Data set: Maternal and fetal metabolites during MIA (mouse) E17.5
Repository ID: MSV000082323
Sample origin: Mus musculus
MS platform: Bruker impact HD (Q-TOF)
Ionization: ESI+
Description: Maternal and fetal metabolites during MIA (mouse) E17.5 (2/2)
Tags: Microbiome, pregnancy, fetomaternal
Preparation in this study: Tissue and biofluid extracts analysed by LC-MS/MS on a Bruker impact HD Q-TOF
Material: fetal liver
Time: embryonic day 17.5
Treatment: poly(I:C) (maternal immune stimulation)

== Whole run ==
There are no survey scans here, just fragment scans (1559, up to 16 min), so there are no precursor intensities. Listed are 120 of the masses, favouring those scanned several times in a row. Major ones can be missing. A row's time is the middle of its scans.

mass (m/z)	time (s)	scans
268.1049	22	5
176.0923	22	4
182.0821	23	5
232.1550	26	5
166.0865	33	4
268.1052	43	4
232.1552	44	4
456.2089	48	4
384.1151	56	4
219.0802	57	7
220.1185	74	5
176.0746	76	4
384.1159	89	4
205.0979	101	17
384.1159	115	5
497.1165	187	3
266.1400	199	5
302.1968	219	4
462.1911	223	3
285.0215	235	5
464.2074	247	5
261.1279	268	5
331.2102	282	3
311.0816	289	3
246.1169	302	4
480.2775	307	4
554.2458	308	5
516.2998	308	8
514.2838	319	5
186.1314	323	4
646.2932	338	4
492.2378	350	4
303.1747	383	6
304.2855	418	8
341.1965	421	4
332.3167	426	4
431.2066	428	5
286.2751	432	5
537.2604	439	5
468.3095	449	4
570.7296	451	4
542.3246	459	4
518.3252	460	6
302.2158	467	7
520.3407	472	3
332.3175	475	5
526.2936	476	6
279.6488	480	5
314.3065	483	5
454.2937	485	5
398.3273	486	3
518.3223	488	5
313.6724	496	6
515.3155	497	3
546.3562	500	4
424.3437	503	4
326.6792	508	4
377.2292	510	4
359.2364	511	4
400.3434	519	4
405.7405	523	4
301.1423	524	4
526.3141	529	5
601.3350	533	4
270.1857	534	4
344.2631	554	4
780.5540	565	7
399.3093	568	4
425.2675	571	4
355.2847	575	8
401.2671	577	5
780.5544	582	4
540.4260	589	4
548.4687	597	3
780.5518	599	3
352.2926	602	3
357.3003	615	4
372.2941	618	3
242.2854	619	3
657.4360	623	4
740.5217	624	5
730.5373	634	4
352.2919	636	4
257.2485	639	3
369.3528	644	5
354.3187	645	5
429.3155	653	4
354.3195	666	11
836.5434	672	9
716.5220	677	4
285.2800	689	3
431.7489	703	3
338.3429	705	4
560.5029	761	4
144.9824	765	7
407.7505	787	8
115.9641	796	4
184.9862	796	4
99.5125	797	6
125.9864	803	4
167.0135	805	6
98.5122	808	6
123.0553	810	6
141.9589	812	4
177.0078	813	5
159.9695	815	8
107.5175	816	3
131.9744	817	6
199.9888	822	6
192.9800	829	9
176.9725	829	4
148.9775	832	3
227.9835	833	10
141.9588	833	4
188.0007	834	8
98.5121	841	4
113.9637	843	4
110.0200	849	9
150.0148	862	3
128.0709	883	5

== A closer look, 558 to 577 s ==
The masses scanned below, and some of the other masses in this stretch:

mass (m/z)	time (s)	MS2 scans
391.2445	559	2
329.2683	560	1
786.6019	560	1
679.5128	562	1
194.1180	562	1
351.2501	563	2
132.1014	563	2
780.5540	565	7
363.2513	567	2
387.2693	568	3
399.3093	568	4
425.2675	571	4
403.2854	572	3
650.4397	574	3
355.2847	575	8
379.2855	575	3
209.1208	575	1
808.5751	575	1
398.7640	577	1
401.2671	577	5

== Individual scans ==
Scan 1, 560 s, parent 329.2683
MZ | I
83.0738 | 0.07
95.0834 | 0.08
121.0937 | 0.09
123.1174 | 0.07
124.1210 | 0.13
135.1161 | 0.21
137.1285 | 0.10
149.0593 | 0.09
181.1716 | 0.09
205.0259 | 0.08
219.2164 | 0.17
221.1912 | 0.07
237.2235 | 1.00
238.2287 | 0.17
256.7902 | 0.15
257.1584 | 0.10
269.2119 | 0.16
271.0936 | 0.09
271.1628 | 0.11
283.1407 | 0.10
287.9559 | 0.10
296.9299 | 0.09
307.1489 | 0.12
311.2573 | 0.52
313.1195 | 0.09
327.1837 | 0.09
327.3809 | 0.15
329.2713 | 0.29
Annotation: A weak lead: MG 16:1, C19H36O4, [M+H]+. (p = 0.58).
Peak formulas, by exact mass: 329.2713 = precursor; 311.2573 = C19H35O3+ loss of H2O; 269.2119 = C16H29O3+ loss of C3H8O; 237.2235 = C16H29O+ loss of C3H8O3; 123.1174 = C9H15+

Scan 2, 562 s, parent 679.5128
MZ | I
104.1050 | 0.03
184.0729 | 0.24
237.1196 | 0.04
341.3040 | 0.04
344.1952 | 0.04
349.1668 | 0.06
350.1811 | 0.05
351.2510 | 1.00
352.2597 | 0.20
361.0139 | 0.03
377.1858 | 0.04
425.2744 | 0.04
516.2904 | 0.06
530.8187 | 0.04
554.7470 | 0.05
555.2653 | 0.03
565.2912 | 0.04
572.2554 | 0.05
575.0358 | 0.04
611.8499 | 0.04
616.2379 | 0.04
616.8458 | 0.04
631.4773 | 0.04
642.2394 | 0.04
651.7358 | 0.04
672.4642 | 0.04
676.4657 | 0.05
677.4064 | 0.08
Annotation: Appears at about the same time as scan 1, and together they fit one molecule, C19H36O4, as [M+H]+ there and [2M+Na]+ here. A weak lead: MG 16:1, C19H36O4, [2M+Na]+. Another ion of the same compound would help confirm this. (p = 0.54).
Peak formulas, by exact mass: 351.2510 = C19H36NaO4+

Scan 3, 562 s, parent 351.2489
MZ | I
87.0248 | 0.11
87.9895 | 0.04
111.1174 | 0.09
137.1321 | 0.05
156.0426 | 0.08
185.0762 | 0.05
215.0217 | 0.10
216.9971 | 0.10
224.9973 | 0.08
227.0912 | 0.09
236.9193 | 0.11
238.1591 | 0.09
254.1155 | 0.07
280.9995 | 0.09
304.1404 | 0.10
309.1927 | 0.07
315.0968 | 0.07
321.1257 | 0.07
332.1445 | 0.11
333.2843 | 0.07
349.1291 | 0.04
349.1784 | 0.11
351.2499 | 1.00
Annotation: Comes out with scan 1, and together they fit one molecule, C19H36O4, as [M+H]+ there and [M+Na]+ here. The ion is then C19H36NaO4+.

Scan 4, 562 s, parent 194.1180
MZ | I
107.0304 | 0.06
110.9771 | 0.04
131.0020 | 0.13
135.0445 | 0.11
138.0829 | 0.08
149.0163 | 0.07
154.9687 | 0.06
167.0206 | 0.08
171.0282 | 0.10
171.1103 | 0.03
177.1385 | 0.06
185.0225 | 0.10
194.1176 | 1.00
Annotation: Best ion formula, uncertain: C11H16NO2+.

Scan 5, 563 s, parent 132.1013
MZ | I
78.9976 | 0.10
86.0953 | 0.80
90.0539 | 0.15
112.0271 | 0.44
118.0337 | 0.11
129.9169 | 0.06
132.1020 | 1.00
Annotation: Ion formula C6H14NO2+; adduct and structure open. A better scan would help confirm this.

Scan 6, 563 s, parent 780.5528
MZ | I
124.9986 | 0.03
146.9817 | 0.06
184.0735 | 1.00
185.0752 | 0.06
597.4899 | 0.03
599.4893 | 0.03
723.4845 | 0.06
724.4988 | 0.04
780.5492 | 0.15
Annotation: Ion C44H79NO8P+, likely [M+H]+ of C44H78NO8P; structure open. (p = 0.90). Likely class: Glycerophospholipids. A better scan would help confirm this.
Peak formulas, by exact mass: 780.5492 = precursor; 184.0735 = C5H15NO4P+

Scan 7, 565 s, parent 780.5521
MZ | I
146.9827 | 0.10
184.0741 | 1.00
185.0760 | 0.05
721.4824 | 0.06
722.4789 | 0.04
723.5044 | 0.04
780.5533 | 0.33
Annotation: Best ion formula, uncertain: C42H80NNaO8P+. (p = 0.62). Likely class: Glycerophospholipids.
Peak formulas, by exact mass: 780.5533 = precursor; 721.4824 = C39H71NaO8P+ loss of C3H9N; 146.9827 = C2H5NaO4P+

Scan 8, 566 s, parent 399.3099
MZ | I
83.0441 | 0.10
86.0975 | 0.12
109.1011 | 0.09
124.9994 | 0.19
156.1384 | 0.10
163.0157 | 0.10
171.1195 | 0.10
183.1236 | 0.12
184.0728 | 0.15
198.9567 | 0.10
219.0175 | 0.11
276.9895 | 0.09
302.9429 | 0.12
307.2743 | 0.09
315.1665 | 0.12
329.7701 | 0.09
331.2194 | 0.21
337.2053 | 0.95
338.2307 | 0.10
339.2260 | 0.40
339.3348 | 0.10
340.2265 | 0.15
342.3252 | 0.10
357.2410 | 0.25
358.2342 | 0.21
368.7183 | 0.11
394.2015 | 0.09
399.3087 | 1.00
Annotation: Low-mass fragments fit 109.1011 C8H13+, 86.0975 C5H12N+. No formula scored well. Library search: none.

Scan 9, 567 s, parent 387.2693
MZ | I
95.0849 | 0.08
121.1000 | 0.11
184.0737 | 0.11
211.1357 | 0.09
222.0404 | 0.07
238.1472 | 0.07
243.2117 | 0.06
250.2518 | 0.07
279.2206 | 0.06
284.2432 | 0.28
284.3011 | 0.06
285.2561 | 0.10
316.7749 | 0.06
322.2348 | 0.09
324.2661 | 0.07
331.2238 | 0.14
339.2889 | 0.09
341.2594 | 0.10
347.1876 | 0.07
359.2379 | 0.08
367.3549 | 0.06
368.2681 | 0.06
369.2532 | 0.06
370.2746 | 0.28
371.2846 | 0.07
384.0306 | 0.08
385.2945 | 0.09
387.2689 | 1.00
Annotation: Neutral losses: C2H4 to 359.2379. Low-mass fragments fit 95.0849 C7H11+. No formula scored well. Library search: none.

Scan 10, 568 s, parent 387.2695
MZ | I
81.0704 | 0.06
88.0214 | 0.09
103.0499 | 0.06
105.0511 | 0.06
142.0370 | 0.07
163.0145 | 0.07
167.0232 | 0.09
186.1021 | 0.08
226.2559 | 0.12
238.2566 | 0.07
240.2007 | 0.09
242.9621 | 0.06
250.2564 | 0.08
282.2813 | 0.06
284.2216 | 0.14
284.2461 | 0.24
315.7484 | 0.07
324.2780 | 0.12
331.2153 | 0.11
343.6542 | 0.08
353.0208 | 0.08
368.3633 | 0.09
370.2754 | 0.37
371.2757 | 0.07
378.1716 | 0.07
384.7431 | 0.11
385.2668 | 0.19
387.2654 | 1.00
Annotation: Low-mass fragments fit 103.0499 C3H7N2O2+, 81.0704 C6H9+. No formula scored well. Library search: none.

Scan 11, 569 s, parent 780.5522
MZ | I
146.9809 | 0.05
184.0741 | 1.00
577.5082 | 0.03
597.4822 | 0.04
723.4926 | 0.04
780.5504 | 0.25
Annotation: Best ion formula, uncertain: C42H80NNaO8P+. (p = 0.62). Likely class: Glycerophospholipids.
Peak formulas, by exact mass: 780.5504 = precursor; 723.4926 = C39H73NaO8P+ loss of C3H7N

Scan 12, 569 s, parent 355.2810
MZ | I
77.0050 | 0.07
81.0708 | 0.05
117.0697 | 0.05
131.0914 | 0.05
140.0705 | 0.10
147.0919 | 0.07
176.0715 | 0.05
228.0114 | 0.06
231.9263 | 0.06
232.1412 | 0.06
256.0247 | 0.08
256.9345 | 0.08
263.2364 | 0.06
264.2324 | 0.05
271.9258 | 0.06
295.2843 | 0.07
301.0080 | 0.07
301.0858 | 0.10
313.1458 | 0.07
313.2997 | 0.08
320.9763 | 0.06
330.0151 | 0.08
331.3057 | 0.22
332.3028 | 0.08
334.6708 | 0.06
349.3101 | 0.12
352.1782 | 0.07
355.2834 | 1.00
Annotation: Low-mass fragments fit 147.0919 C9H11N2+, 117.0697 C9H9+, 81.0708 C6H9+. No formula scored well. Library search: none.

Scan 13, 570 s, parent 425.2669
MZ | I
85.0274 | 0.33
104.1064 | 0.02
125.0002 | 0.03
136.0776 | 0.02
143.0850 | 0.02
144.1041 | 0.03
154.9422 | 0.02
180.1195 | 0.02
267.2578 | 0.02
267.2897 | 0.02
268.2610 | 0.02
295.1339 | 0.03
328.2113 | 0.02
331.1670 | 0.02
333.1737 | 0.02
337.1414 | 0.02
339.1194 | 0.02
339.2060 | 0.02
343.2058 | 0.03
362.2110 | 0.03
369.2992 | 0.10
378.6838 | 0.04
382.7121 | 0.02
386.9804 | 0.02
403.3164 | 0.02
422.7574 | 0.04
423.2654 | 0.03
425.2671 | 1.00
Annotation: Best ion formula, uncertain: C25H38NaO4+. Another ion of the same compound would help confirm this.

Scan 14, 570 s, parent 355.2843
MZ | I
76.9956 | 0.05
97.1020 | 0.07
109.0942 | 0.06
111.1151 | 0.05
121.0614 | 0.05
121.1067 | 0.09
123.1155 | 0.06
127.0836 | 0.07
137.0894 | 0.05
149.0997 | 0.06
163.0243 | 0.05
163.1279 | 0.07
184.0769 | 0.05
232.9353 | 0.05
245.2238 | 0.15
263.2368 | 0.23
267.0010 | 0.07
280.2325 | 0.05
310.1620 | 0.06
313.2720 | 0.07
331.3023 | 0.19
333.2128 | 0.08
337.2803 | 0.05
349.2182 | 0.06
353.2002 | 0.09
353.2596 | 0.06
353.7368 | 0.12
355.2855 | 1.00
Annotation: A weak lead: MG 18:2, C21H38O4, [M+H]+.

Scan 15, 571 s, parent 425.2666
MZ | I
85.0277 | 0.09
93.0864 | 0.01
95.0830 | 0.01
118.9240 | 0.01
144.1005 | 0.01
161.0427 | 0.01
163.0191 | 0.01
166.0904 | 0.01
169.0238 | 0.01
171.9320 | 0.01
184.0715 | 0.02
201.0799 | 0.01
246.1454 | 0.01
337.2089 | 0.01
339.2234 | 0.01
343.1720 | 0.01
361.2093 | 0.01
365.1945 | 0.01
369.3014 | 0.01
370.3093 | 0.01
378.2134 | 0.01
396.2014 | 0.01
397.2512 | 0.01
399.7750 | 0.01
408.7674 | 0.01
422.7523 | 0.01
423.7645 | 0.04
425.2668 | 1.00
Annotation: Best ion formula, uncertain: C25H38NaO4+. Another ion of the same compound would help confirm this. (p = 0.85).
Peak formulas, by exact mass: 425.2668 = precursor; 85.0277 = C4H5O2+

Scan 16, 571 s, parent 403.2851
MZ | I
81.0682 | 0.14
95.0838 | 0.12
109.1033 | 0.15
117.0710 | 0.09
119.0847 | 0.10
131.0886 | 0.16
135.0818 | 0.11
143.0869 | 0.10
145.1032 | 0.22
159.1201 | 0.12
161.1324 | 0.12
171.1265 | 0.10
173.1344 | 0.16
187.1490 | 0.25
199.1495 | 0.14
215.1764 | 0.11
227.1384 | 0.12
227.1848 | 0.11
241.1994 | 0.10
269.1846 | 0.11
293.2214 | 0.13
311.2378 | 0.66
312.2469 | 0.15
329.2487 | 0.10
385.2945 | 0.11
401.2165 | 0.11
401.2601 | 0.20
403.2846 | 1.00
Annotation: Ion formula C25H39O4+; adduct and structure open.

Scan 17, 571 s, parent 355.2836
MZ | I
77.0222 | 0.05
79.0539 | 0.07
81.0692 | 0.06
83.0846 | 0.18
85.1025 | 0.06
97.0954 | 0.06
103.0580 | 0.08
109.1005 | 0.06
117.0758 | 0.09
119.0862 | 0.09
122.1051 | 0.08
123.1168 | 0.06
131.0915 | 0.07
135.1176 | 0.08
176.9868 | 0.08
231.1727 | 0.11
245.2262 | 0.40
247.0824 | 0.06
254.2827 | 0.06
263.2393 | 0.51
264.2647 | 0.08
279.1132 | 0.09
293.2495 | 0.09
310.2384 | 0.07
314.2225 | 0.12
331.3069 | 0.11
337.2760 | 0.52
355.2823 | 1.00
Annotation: Candidate ion formulas, none certain: C21H39O4+ 0.95. Top candidate: [M+H]+ of C21H38O4. Under C21H39O4+: fragments: 337.2760 C21H37O3+, 293.2495 C19H33O2+, 263.2393 C18H31O+, 245.2262 C18H29+, 135.1176 C10H15+, 123.1168 C9H15+, 119.0862 C9H11+, 81.0692 C6H9+, 79.0539 C6H7+. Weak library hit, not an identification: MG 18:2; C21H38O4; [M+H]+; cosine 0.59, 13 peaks.

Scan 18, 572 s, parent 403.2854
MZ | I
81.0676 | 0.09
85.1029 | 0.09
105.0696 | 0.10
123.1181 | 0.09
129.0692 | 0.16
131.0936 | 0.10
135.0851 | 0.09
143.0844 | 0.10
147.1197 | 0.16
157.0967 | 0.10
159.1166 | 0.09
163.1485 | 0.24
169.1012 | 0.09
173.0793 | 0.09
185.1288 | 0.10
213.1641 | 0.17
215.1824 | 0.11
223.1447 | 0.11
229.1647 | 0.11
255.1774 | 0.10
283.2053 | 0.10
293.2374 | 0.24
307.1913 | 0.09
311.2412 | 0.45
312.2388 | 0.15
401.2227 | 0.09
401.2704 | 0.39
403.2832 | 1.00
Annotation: Best ion formula, uncertain: C25H39O4+.

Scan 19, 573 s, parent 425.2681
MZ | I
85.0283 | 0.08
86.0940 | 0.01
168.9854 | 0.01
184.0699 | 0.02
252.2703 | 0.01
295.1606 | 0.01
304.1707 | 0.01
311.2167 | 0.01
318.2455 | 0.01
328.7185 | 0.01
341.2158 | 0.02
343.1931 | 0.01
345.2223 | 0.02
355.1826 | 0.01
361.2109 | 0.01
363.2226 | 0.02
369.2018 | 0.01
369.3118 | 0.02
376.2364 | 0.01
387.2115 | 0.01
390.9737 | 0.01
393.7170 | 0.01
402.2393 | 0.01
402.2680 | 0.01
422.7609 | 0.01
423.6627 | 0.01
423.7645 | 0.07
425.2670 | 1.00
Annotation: Best ion formula, uncertain: C25H38NaO4+. Another ion of the same compound would help confirm this.

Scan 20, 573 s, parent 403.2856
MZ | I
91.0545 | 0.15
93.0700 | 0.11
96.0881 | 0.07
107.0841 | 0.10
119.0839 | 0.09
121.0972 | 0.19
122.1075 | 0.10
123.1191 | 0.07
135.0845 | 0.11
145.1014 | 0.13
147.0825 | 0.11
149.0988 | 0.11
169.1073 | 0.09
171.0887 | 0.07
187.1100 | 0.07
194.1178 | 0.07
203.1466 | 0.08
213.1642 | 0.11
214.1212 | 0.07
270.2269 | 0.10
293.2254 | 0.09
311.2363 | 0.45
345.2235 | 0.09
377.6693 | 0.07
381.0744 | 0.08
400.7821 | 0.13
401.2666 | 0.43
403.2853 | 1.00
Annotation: Best ion formula, uncertain: C25H39O4+.

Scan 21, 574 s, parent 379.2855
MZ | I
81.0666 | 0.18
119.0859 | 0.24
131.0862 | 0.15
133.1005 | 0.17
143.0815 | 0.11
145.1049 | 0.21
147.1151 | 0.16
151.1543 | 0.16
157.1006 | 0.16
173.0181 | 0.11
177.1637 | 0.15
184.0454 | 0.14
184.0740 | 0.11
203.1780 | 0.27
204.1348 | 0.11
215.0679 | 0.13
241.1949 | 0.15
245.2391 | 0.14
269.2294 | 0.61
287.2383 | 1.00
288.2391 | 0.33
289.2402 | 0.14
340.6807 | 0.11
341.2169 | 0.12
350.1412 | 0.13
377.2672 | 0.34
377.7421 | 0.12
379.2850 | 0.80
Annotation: A weak lead: MG 20:4, C23H38O4, [M+H]+.

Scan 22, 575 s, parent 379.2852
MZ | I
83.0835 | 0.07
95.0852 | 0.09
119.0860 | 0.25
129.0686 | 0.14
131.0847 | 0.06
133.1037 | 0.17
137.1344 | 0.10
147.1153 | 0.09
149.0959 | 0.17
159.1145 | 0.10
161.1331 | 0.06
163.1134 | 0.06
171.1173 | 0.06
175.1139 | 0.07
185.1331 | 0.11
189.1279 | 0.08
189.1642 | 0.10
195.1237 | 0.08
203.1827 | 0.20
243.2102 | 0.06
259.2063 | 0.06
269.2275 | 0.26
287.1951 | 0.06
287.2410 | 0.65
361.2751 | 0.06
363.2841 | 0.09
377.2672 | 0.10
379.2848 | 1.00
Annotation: Ion formula C23H39O4+; adduct and structure open. A better scan would help confirm this.

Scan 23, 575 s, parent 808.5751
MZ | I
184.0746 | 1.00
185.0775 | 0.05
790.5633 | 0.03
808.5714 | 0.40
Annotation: Ion C42H83NO11P+, likely [M+H]+ of C42H82NO11P; structure open. (p = 0.86). Likely class: Glycerophospholipids.
Peak formulas, by exact mass: 808.5714 = precursor; 184.0746 = C5H15NO4P+

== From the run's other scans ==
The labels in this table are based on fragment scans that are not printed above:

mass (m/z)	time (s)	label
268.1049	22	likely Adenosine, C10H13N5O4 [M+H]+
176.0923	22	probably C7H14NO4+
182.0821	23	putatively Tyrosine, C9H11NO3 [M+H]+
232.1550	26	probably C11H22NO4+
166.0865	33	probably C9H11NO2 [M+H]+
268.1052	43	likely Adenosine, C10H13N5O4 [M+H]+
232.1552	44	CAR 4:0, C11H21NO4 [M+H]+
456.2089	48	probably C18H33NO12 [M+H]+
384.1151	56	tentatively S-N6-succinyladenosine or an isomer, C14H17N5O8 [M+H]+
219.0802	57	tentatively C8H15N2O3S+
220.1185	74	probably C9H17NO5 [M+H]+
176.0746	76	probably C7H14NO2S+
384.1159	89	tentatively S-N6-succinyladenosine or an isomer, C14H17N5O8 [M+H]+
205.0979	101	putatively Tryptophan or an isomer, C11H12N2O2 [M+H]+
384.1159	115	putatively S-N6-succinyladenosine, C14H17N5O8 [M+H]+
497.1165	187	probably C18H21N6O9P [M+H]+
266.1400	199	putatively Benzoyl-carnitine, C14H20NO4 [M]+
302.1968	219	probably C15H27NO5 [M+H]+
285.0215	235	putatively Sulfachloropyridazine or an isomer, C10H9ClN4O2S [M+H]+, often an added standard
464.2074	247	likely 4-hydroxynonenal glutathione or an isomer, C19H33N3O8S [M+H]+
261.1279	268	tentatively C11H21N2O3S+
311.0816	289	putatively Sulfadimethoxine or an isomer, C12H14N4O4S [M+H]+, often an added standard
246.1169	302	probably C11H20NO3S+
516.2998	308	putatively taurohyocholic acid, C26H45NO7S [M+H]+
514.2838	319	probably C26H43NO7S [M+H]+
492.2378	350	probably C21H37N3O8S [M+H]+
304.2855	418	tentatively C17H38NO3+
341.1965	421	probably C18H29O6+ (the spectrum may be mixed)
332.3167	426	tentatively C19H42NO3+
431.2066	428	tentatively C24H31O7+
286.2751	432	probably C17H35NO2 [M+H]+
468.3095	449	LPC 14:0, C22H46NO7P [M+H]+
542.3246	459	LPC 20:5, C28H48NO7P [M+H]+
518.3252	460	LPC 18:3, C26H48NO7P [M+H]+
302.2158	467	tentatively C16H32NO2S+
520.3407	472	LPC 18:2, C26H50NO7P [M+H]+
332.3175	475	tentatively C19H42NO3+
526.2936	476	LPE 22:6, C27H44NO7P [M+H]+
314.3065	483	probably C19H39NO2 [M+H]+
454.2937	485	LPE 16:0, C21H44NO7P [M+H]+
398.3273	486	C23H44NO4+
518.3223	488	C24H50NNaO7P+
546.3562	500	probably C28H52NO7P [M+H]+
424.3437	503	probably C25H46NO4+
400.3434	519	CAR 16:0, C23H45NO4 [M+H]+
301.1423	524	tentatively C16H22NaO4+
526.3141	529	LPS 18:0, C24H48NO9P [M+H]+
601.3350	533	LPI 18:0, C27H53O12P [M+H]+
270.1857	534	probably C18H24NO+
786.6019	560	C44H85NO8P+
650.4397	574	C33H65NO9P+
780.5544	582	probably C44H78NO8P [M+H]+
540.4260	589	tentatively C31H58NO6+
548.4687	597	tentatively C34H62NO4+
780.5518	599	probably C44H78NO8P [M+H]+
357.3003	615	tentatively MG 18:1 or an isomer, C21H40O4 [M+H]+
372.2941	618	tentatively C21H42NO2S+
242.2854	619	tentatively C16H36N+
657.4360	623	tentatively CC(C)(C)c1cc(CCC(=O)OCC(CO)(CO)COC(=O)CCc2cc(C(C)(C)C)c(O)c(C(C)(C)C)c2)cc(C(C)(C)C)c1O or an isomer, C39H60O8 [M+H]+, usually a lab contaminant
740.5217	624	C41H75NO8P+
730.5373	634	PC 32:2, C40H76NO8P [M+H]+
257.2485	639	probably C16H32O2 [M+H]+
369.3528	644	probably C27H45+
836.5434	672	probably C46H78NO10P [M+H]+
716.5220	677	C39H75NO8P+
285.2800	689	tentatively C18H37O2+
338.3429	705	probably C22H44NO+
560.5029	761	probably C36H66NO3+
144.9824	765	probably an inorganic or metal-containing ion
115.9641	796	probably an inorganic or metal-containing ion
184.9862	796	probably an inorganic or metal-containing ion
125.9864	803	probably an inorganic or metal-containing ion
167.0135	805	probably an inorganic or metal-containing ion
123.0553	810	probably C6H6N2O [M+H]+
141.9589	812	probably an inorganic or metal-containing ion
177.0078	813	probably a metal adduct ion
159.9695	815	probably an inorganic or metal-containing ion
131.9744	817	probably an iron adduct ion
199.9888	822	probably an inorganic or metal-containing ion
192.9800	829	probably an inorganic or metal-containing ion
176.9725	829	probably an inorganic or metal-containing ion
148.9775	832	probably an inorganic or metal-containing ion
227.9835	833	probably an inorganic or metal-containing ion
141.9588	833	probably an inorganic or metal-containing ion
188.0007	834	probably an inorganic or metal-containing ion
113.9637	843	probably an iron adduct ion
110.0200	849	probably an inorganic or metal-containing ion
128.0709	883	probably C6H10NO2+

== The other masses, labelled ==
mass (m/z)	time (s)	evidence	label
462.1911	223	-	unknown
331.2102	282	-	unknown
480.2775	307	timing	probably [M+H-2H2O]+ of the molecule that gives 516.2998 (putatively taurohyocholic acid)
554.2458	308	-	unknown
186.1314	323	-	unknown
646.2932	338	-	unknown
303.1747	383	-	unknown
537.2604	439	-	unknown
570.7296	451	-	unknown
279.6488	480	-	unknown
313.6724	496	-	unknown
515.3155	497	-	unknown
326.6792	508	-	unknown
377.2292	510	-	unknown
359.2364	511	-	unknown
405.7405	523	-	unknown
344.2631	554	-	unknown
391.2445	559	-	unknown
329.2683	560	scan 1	tentatively MG 16:1, C19H36O4 [M+H]+
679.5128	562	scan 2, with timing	probably [2M+Na]+ of the molecule that gives 329.2683 (tentatively MG 16:1)
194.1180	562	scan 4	tentatively C11H16NO2+
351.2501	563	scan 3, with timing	probably [M+Na]+ of the molecule that gives 329.2683 (tentatively MG 16:1)
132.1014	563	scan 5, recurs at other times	probably C6H14NO2+ (perhaps background, or a peak's tail)
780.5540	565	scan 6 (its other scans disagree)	probably C44H78NO8P [M+H]+
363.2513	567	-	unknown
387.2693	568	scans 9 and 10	unknown
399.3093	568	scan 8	unknown
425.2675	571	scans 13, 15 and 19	tentatively C25H38NaO4+
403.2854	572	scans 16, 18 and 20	probably C25H39O4+
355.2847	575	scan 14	tentatively MG 18:2, C21H38O4 [M+H]+
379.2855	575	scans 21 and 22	tentatively MG 20:4, C23H38O4 [M+H]+
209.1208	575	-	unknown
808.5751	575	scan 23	probably C42H82NO11P [M+H]+
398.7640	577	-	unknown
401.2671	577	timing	probably [M+Na]+ of the molecule that gives 379.2855 (tentatively MG 20:4)
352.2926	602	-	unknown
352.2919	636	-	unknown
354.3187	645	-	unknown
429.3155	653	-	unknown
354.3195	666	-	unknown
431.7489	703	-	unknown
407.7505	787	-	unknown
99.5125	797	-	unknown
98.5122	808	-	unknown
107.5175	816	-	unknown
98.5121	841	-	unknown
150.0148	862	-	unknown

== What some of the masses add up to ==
- At 308 s, 2 masses probably come from one molecule, putatively taurohyocholic acid (C26H45NO7S): 516.2998 [M+H]+ and 480.2775 [M+H-2H2O]+.
- At 560 s, 3 masses probably come from one molecule, tentatively MG 16:1 (C19H36O4): 329.2683 [M+H]+, 351.2501 [M+Na]+ and 679.5128 [2M+Na]+.
- At 575 s, 2 masses probably come from one molecule, tentatively MG 20:4 (C23H38O4): 379.2855 [M+H]+ and 401.2671 [M+Na]+.